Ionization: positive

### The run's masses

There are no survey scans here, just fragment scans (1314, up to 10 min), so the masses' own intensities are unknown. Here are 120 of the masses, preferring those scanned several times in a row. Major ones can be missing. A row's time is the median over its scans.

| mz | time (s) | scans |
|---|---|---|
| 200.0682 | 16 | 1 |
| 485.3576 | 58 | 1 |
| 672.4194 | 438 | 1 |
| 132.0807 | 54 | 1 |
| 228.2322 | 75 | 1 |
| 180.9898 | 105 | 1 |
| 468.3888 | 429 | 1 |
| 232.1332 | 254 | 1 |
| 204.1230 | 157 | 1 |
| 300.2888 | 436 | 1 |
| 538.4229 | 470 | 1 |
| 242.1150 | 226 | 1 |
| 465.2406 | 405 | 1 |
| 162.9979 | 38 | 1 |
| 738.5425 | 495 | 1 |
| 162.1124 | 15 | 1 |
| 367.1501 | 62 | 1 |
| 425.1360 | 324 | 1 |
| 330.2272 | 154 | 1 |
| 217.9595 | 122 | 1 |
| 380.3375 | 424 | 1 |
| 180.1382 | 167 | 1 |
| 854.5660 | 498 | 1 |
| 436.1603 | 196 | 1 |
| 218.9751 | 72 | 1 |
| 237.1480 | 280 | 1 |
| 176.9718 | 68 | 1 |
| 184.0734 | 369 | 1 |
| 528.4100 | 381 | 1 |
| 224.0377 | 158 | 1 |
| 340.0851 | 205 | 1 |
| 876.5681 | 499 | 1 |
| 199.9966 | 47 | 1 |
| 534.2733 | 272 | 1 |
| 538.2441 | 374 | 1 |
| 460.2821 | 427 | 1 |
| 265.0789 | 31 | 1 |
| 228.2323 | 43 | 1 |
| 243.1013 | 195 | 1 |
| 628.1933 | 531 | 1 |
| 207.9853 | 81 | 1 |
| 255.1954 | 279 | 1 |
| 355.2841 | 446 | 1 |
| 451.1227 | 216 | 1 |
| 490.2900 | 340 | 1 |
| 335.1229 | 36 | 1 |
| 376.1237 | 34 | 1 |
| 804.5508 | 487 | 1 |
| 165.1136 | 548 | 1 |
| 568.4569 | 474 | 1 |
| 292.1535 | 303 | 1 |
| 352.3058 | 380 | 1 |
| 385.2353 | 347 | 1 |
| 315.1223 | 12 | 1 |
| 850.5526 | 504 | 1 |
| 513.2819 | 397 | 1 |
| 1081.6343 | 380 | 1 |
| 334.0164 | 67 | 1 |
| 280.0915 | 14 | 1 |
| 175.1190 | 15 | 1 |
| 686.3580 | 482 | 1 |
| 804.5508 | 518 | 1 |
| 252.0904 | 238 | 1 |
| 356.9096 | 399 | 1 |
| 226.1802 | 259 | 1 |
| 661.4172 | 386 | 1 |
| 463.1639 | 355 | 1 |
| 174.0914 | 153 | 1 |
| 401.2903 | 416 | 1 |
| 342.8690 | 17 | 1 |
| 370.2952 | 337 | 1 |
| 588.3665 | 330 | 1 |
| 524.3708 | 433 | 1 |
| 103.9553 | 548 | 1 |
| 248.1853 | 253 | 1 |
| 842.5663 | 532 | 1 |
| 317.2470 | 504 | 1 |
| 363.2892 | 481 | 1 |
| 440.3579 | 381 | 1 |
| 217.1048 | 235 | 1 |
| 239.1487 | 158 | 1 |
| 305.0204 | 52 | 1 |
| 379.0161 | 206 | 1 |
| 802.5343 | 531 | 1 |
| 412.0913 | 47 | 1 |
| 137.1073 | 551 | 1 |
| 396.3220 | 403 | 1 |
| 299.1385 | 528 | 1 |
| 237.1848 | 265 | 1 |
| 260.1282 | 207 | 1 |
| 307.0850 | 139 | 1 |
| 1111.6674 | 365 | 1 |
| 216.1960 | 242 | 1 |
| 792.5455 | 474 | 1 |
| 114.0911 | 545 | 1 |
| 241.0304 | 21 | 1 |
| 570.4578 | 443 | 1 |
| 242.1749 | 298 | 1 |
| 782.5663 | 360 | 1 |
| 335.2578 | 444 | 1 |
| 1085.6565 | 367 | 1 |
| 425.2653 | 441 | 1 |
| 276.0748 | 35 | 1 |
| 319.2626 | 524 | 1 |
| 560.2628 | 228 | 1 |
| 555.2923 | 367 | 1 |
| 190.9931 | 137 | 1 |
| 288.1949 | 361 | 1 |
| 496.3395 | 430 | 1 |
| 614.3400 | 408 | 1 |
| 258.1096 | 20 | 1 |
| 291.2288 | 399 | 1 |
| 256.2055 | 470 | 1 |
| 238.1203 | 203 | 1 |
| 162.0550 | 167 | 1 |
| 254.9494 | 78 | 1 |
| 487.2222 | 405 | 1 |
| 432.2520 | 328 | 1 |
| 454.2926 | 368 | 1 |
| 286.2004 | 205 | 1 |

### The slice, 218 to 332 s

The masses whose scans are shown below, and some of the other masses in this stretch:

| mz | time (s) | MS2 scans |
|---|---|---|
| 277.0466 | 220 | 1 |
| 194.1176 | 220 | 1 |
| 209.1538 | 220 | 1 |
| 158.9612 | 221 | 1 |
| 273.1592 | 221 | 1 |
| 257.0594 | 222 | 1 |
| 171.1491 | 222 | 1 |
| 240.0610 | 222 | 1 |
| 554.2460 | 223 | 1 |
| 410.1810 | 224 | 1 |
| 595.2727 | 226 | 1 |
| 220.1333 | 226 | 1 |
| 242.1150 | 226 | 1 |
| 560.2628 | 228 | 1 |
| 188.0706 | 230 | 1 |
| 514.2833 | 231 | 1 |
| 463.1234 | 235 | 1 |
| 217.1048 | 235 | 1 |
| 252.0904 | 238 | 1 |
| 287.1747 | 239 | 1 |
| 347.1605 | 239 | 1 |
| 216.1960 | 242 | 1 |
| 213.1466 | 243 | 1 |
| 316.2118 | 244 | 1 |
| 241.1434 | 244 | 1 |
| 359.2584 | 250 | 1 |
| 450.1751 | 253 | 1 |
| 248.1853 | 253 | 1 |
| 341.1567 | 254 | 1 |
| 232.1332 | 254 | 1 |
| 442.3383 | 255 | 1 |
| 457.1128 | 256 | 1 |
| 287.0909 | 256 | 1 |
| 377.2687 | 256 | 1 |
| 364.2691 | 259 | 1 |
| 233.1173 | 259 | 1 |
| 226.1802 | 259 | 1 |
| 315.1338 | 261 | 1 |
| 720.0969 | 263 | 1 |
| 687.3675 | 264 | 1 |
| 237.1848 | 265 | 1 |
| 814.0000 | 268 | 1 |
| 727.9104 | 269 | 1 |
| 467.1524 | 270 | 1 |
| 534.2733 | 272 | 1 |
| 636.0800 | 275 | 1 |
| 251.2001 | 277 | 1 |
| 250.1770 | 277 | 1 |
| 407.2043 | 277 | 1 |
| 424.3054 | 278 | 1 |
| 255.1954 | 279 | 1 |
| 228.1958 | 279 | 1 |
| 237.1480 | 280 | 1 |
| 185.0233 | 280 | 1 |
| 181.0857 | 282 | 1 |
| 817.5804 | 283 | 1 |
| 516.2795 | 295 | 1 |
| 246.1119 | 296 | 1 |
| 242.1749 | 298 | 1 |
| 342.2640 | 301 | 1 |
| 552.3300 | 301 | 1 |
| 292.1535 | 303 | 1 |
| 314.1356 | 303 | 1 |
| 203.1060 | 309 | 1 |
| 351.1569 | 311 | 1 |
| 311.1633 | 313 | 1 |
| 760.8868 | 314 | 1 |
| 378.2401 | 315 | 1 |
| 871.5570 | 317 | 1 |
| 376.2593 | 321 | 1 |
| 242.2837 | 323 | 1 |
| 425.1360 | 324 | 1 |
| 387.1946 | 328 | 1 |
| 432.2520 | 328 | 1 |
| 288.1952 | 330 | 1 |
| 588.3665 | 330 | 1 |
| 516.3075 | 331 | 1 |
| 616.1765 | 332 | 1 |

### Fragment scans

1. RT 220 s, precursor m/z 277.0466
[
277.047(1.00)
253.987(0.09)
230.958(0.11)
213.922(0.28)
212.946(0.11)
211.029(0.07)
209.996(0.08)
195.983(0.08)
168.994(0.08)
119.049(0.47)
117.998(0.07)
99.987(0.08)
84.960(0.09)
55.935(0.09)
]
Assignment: Likely inorganic or metal-containing ion. (p = 0.80)

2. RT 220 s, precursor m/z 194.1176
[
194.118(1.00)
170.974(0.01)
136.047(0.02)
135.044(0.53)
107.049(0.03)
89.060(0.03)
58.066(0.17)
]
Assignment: Tentatively (4-carboxyphenyl)methyl-trimethylazanium, C[N+](C)(C)Cc1ccc(C(=O)O)cc1 (C11H16NO2, [M]+). (p = 0.58).
Fragment ions:
  194.118 C11H16NO2+ precursor
  135.044 C8H7O2+ (loss of C3H9N)
  107.049 C7H7O+ (loss of C4H9NO)
  58.066 C3H8N+ (loss of C8H8O2)
Candidates for C11H16NO2 [M]+, with the chance of each:
  (4-carboxyphenyl)methyl-trimethylazanium, C[N+](C)(C)Cc1ccc(C(=O)O)cc1: 0.58
  (3-carboxyphenyl)methyl-trimethylazanium, C[N+](C)(C)Cc1cccc(C(=O)O)c1: 0.06
  something else: 0.36

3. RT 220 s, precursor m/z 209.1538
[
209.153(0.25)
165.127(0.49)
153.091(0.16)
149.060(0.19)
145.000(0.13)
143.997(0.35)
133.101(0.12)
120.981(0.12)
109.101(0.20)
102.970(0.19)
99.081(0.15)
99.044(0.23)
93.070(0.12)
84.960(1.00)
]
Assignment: Likely formula C13H20O2 ([M+H]+, ion C13H21O2+). Much of the strong signal is not assigned to this ion.

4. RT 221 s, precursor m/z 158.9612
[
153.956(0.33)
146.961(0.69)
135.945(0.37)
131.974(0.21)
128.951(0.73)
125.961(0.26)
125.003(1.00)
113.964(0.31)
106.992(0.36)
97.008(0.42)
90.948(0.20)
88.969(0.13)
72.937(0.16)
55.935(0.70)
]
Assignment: Likely inorganic or metal-containing ion. (p = 0.80)

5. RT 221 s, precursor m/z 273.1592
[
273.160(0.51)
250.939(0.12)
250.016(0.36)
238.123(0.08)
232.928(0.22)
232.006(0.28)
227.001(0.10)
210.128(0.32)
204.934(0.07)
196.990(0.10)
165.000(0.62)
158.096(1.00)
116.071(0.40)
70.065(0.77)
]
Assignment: Ion formula probably C16H21N2O2+. (p = 0.64).
Fragment ions:
  273.160 C16H21N2O2+ precursor
  238.123 C16H16NO+ (loss of H2O + NH3)
  210.128 C15H16N+ (loss of CH5NO2)
  158.096 C11H12N+ (loss of C5H9NO2)
  116.071 C5H10NO2+ (loss of C11H11N)
  70.065 C4H8N+

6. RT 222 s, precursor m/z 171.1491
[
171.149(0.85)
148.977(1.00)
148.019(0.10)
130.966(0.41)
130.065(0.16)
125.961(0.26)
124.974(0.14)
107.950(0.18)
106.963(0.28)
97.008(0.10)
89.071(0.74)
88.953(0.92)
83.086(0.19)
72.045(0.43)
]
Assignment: Likely formula C9H18N2O ([M+H]+, ion C9H19N2O+). Much of the strong signal is not assigned to this ion.

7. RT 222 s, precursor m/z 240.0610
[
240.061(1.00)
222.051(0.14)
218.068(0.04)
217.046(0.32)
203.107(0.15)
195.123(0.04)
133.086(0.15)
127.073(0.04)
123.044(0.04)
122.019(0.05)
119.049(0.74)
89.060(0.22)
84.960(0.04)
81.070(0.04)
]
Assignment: Precursor loses H2O to 222.051. Small ions: 89.060 C4H9O2+. No formula scored well. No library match.

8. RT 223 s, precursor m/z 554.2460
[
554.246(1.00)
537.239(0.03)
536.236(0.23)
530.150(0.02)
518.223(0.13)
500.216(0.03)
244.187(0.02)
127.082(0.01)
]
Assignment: Precursor loses H2O to 536.236, 3 H2O to 500.216. No formula scored well. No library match.

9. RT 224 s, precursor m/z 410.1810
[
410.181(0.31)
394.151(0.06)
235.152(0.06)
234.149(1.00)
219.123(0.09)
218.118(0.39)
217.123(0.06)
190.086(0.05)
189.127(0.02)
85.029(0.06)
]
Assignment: Likely formula C20H27NO8 ([M+H]+, ion C20H28NO8+). (p = 0.73).
Fragment ions:
  410.181 C20H28NO8+ precursor
  394.151 C19H24NO8+ (loss of CH4)
  234.149 C14H20NO2+ (loss of C6H8O6)
  218.118 C13H16NO2+ (loss of C7H12O6)
  217.123 C14H17O2+ (loss of C6H11NO6)
  190.086 C11H12NO2+
  85.029 C4H5O2+

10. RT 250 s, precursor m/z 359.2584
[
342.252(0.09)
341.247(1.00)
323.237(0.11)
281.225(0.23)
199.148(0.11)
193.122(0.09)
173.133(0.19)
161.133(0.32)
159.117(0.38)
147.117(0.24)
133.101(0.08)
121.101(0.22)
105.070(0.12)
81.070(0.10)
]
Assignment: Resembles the [M+H-2H2O]+ spectrum of Muricholic acid (CC(CCC(=O)O)C1CCC2C3C(O)C(O)C4CC(O)CCC4(C)C3CCC12C, m/z 373.2737); the precursor differs by -CH2. Ion formula C23H35O3+. The link is tentative.
Fragment ions:
  341.247 C23H33O2+ (loss of H2O)
  323.237 C23H31O+ (loss of 2 H2O)
  199.148 C15H19+ (loss of C8H16O3)
  193.122 C12H17O2+ (loss of C11H18O)
  173.133 C13H17+ (loss of C10H18O3)
  161.133 C12H17+ (loss of C11H18O3)
  159.117 C12H15+
  147.117 C11H15+
  133.101 C10H13+
  121.101 C9H13+
  105.070 C8H9+
  81.070 C6H9+

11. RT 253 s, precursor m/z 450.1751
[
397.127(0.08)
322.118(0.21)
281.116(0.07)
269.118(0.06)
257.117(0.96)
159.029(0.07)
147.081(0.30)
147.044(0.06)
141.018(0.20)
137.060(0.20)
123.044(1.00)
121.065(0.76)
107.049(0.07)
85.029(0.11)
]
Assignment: Likely formula C22H24O9 ([M+NH4]+, ion C22H28NO9+). (p = 0.97).
Fragment ions:
  397.127 C22H21O7+ (loss of 2 H2O + NH3)
  281.116 C18H17O3+ (loss of C4H11NO6)
  269.118 C17H17O3+ (loss of C5H11NO6)
  257.117 C16H17O3+ (loss of C6H11NO6)
  159.029 C6H7O5+
  147.081 C10H11O+
  147.044 C9H7O2+
  141.018 C6H5O4+
  137.060 C8H9O2+
  123.044 C7H7O2+
  121.065 C8H9O+
  107.049 C7H7O+
  85.029 C4H5O2+

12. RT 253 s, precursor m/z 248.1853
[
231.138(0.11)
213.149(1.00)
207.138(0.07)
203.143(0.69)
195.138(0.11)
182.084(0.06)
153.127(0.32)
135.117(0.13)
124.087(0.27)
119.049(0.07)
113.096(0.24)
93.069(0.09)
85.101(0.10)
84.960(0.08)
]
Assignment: Likely formula C12H22O4 ([M+NH4]+, ion C12H26NO4+). (p = 0.97).
Fragment ions:
  213.149 C12H21O3+ (loss of H2O + NH3)
  195.138 C12H19O2+ (loss of 2 H2O + NH3)
  153.127 C10H17O+
  135.117 C10H15+
  119.049 C8H7O+
  113.096 C7H13O+ (loss of C5H13NO3)
  93.069 C7H9+
  85.101 C6H13+ (loss of C6H13NO4)

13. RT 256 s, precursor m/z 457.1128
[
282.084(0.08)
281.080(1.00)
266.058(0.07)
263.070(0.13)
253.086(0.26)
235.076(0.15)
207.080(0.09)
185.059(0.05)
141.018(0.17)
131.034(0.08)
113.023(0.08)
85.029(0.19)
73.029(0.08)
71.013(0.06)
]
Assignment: Ion formula probably C23H21O10+. (p = 0.88).
Fragment ions:
  281.080 C17H13O4+ (loss of C6H8O6)
  263.070 C17H11O3+ (loss of C6H10O7)
  253.086 C16H13O3+
  235.076 C16H11O2+
  207.080 C15H11O+
  185.059 C12H9O2+
  141.018 C6H5O4+
  131.034 C5H7O4+
  113.023 C5H5O3+
  85.029 C4H5O2+
  73.029 C3H5O2+
  71.013 C3H3O2+

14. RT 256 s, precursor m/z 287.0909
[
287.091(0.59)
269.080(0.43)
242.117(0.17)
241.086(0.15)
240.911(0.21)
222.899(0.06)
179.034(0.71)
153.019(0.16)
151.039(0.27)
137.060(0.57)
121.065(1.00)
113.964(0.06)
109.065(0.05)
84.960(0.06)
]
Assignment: Likely formula C16H14O5 ([M+H]+, ion C16H15O5+). (p = 0.93).
Fragment ions:
  287.091 C16H15O5+ precursor
  269.080 C16H13O4+ (loss of H2O)
  241.086 C15H13O3+ (loss of CH2O2)
  179.034 C9H7O4+ (loss of C7H8O)
  153.019 C7H5O4+ (loss of C9H10O)
  151.039 C8H7O3+ (loss of C8H8O2)
  137.060 C8H9O2+ (loss of C8H6O3)
  121.065 C8H9O+ (loss of C8H6O4)
  109.065 C7H9O+ (loss of C9H6O4)
Candidates for C16H14O5 [M+H]+, with the chance of each:
  2,3-dihydrobiochanin A, COc1ccc(C2COc3cc(O)cc(O)c3C2=O)cc1: 0.47
  something else: 0.53

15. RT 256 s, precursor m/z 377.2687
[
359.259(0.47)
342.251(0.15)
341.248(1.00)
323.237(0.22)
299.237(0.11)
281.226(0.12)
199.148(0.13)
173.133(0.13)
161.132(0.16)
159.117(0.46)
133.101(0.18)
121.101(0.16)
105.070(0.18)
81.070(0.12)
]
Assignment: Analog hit: Digitoxigenin | CC12CCC(O)CC1CCC1C2CCC2(C)C(C3=CC(=O)OC3)CCC12O | [M+H]+ | delta +2.0157 | +H2. Likely C23H36O4, observed as [M+H]+. Suggests two more hydrogens (a reduced form). The formula is firmer than the structure.
Fragment ions:
  359.259 C23H35O3+ (loss of H2O)
  341.248 C23H33O2+ (loss of 2 H2O)
  323.237 C23H31O+ (loss of 3 H2O)
  281.226 C21H29+
  199.148 C15H19+ (loss of C8H18O4)
  173.133 C13H17+
  161.132 C12H17+
  159.117 C12H15+
  133.101 C10H13+
  121.101 C9H13+
  105.070 C8H9+
  81.070 C6H9+

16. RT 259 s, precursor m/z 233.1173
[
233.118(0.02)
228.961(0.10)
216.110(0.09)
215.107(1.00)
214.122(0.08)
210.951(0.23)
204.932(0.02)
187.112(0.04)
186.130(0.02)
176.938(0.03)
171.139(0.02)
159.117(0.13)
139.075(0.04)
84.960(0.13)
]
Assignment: Likely formula C14H16O3 ([M+H]+, ion C14H17O3+). (p = 0.93).
Fragment ions:
  233.118 C14H17O3+ precursor
  215.107 C14H15O2+ (loss of H2O)
  187.112 C13H15O+ (loss of CH2O2)
  159.117 C12H15+ (loss of C2H2O3)
  139.075 C8H11O2+ (loss of C6H6O)

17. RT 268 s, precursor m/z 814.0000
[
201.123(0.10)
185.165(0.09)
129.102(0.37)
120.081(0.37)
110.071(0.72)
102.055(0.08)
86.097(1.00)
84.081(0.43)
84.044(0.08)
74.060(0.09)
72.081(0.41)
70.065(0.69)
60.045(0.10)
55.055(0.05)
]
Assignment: Small ions: 129.102 C6H13N2O+, 120.081 C8H10N+, 110.071 C5H8N3+, 102.055 C4H8NO2+, 86.097 C5H12N+, 84.081 C5H10N+, 84.044 C4H6NO+, 74.060 C3H8NO+, 72.081 C4H10N+, 70.065 C4H8N+, 60.045 C2H6NO+. No formula scored well. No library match.

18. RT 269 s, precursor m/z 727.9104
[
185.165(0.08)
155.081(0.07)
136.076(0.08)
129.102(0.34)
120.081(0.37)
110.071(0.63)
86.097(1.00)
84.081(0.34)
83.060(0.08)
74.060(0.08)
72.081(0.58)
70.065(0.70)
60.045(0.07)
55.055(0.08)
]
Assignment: Small ions: 136.076 C8H10NO+, 129.102 C6H13N2O+, 120.081 C8H10N+, 110.071 C5H8N3+, 86.097 C5H12N+, 84.081 C5H10N+, 83.060 C4H7N2+, 74.060 C3H8NO+, 72.081 C4H10N+, 70.065 C4H8N+, 60.045 C2H6NO+, 55.055 C4H7+. No formula scored well. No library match.

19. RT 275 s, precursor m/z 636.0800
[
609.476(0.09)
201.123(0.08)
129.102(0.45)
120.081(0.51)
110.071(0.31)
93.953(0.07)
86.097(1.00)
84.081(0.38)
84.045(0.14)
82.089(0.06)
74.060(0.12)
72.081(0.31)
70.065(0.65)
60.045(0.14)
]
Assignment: Small ions: 129.102 C6H13N2O+, 120.081 C8H10N+, 110.071 C5H8N3+, 86.097 C5H12N+, 84.081 C5H10N+, 84.045 C4H6NO+, 74.060 C3H8NO+, 72.081 C4H10N+, 70.065 C4H8N+, 60.045 C2H6NO+. No formula scored well. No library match.

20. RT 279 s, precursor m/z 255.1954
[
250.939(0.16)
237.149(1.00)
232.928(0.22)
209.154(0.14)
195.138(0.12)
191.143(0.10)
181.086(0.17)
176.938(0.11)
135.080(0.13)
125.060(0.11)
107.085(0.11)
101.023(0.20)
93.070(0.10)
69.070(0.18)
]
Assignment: Ion formula probably C15H27O3+. Much of the strong signal is not assigned to this ion.

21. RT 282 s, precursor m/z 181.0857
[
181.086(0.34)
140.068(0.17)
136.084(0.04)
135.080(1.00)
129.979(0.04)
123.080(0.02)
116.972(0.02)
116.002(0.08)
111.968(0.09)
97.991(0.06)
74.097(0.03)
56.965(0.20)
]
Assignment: Likely formula C10H12O3 ([M+H]+, ion C10H13O3+). (p = 0.95).
Fragment ions:
  181.086 C10H13O3+ precursor
  135.080 C9H11O+ (loss of CH2O2)

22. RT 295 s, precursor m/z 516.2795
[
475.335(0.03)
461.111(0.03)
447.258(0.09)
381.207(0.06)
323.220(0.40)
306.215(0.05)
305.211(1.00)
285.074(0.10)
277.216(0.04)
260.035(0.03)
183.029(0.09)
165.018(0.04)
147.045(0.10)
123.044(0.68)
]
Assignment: Likely formula C25H38O10 ([M+NH4]+, ion C25H42NO10+). (p = 0.94).
Fragment ions:
  447.258 C22H39O9+ (loss of C3H3NO)
  381.207 C24H29O4+
  323.220 C19H31O4+ (loss of C6H11NO6)
  305.211 C19H29O3+
  183.029 C8H7O5+
  165.018 C8H5O4+
  147.045 C9H7O2+
  123.044 C7H7O2+

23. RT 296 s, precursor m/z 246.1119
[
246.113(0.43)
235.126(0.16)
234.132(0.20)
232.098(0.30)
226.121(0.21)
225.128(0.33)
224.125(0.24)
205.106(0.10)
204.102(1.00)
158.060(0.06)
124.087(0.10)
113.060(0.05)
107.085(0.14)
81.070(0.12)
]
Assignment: Ion formula probably C14H16NO3+. (p = 0.80).
Fragment ions:
  246.113 C14H16NO3+ precursor
  232.098 C13H14NO3+ (loss of CH2)
  204.102 C12H14NO2+ (loss of C2H2O)
  158.060 C10H8NO+ (loss of C4H8O2)
  113.060 C6H9O2+ (loss of C8H7NO)
  107.085 C8H11+ (loss of C6H5NO3)
  81.070 C6H9+ (loss of C8H7NO3)

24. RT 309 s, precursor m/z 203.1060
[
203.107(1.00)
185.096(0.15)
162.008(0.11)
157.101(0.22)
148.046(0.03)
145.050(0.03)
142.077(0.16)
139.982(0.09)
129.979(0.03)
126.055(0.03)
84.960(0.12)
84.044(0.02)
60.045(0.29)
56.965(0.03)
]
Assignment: Ion formula probably C13H15O2+. The call may need more than this one scan.

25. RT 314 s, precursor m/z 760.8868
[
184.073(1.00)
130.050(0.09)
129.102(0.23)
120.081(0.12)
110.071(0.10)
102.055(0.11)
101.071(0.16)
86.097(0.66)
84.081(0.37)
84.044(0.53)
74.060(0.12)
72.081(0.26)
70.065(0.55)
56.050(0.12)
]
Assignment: Small ions: 130.050 C5H8NO3+, 129.102 C6H13N2O+, 120.081 C8H10N+, 110.071 C5H8N3+, 102.055 C4H8NO2+, 101.071 C4H9N2O+, 86.097 C5H12N+, 84.081 C5H10N+, 84.044 C4H6NO+, 74.060 C3H8NO+, 72.081 C4H10N+, 70.065 C4H8N+, 56.050 C3H6N+. No formula scored well. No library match.

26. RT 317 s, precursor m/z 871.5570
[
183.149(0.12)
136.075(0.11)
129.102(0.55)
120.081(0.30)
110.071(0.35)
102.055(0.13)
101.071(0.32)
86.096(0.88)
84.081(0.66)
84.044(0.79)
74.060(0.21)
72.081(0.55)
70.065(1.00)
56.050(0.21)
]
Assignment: Small ions: 129.102 C6H13N2O+, 120.081 C8H10N+, 110.071 C5H8N3+, 102.055 C4H8NO2+, 101.071 C4H9N2O+, 86.096 C5H12N+, 84.081 C5H10N+, 84.044 C4H6NO+, 74.060 C3H8NO+, 72.081 C4H10N+, 70.065 C4H8N+, 56.050 C3H6N+. No formula scored well. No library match.

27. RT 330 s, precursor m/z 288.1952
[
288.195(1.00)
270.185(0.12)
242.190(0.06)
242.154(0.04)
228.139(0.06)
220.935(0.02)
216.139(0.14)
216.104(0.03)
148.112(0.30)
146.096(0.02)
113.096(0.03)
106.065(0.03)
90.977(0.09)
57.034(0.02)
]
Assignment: The ion is best explained as C18H26NO2+.
Fragment ions:
  288.195 C18H26NO2+ precursor
  270.185 C18H24NO+ (loss of H2O)
  242.190 C17H24N+ (loss of CH2O2)
  242.154 C16H20NO+ (loss of C2H6O)
  228.139 C15H18NO+ (loss of C3H8O)
  216.139 C14H18NO+ (loss of C4H8O)
  148.112 C10H14N+ (loss of C8H12O2)
  146.096 C10H12N+ (loss of C8H14O2)
  113.096 C7H13O+ (loss of C11H13NO)
  106.065 C7H8N+ (loss of C11H18O2)
  57.034 C3H5O+

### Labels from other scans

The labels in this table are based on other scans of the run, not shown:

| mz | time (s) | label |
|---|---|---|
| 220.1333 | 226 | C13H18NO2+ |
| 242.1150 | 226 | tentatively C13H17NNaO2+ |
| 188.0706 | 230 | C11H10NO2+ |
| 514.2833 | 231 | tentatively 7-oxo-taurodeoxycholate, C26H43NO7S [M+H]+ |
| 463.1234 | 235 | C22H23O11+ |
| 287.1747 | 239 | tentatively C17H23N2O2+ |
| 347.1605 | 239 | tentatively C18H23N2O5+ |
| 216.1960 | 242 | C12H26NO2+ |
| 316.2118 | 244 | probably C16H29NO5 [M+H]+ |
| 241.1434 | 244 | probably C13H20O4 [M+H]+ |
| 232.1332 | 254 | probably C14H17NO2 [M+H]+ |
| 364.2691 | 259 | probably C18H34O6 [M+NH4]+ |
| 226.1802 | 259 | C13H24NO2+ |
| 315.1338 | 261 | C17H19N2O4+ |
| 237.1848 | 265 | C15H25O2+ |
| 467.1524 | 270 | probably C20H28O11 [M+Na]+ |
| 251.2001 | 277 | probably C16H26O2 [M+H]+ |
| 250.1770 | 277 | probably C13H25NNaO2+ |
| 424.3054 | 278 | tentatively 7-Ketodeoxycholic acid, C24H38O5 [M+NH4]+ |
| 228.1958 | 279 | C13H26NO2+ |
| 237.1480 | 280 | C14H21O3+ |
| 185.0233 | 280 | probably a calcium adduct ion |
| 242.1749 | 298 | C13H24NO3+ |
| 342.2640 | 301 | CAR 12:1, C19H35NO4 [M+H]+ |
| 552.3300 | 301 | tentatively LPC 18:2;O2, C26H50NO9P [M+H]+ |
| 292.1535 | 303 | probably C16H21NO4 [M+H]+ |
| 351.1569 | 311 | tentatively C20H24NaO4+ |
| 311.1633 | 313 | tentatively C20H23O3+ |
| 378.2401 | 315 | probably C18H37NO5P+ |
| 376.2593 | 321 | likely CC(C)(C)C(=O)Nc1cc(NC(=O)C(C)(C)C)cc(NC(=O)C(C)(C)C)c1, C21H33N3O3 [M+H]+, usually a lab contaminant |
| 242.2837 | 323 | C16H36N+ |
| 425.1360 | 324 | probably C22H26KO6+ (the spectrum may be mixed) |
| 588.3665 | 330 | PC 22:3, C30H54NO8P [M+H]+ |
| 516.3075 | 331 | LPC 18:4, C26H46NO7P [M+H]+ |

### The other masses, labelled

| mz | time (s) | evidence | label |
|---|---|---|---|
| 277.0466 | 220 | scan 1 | probably an inorganic or metal-containing ion |
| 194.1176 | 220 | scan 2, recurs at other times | tentatively (4-carboxyphenyl)methyl-trimethylazanium, C11H16NO2 [M]+, usually a lab contaminant (perhaps background, or a peak's tail) |
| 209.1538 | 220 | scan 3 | probably C13H20O2 [M+H]+ (the spectrum may be mixed) |
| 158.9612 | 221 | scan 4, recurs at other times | probably an inorganic or metal-containing ion (perhaps background, or a peak's tail) |
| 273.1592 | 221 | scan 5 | tentatively C16H21N2O2+ |
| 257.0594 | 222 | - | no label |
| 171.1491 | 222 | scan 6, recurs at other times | probably C9H18N2O [M+H]+ (the spectrum may be mixed) (perhaps background, or a peak's tail) |
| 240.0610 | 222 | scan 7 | no label |
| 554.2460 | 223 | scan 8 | no label |
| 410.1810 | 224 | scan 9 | probably C20H27NO8 [M+H]+ |
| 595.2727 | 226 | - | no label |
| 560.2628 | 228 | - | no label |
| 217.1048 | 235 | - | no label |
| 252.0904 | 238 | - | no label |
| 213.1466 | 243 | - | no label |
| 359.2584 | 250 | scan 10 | C23H35O3+ |
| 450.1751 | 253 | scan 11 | probably C22H24O9 [M+NH4]+ |
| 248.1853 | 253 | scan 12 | probably C12H22O4 [M+NH4]+ |
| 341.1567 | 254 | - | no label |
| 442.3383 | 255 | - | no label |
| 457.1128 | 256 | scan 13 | tentatively C23H21O10+ |
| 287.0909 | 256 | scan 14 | probably C16H14O5 [M+H]+ |
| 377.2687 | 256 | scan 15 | probably C23H36O4 [M+H]+ |
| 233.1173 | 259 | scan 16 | probably C14H16O3 [M+H]+ |
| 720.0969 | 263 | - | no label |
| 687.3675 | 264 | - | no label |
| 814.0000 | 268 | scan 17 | no label |
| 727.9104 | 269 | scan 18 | no label |
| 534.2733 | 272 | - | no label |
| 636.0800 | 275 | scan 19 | no label |
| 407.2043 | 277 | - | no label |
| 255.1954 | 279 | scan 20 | tentatively C15H27O3+ (the spectrum may be mixed) |
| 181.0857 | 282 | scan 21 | probably C10H12O3 [M+H]+ |
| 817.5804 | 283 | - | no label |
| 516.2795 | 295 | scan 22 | probably C25H38O10 [M+NH4]+ |
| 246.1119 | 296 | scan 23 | tentatively C14H16NO3+ |
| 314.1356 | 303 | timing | probably [M+Na]+ of the molecule that gives 292.1535 (C16H21NO4) |
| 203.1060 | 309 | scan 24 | tentatively C13H15O2+ |
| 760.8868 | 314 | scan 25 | no label |
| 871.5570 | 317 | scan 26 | no label |
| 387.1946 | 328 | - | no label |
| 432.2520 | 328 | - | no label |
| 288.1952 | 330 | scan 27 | C18H26NO2+ |
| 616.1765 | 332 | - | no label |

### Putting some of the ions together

- At 303 s, 2 masses probably come from one molecule, C16H21NO4: 292.1535 [M+H]+ and 314.1356 [M+Na]+.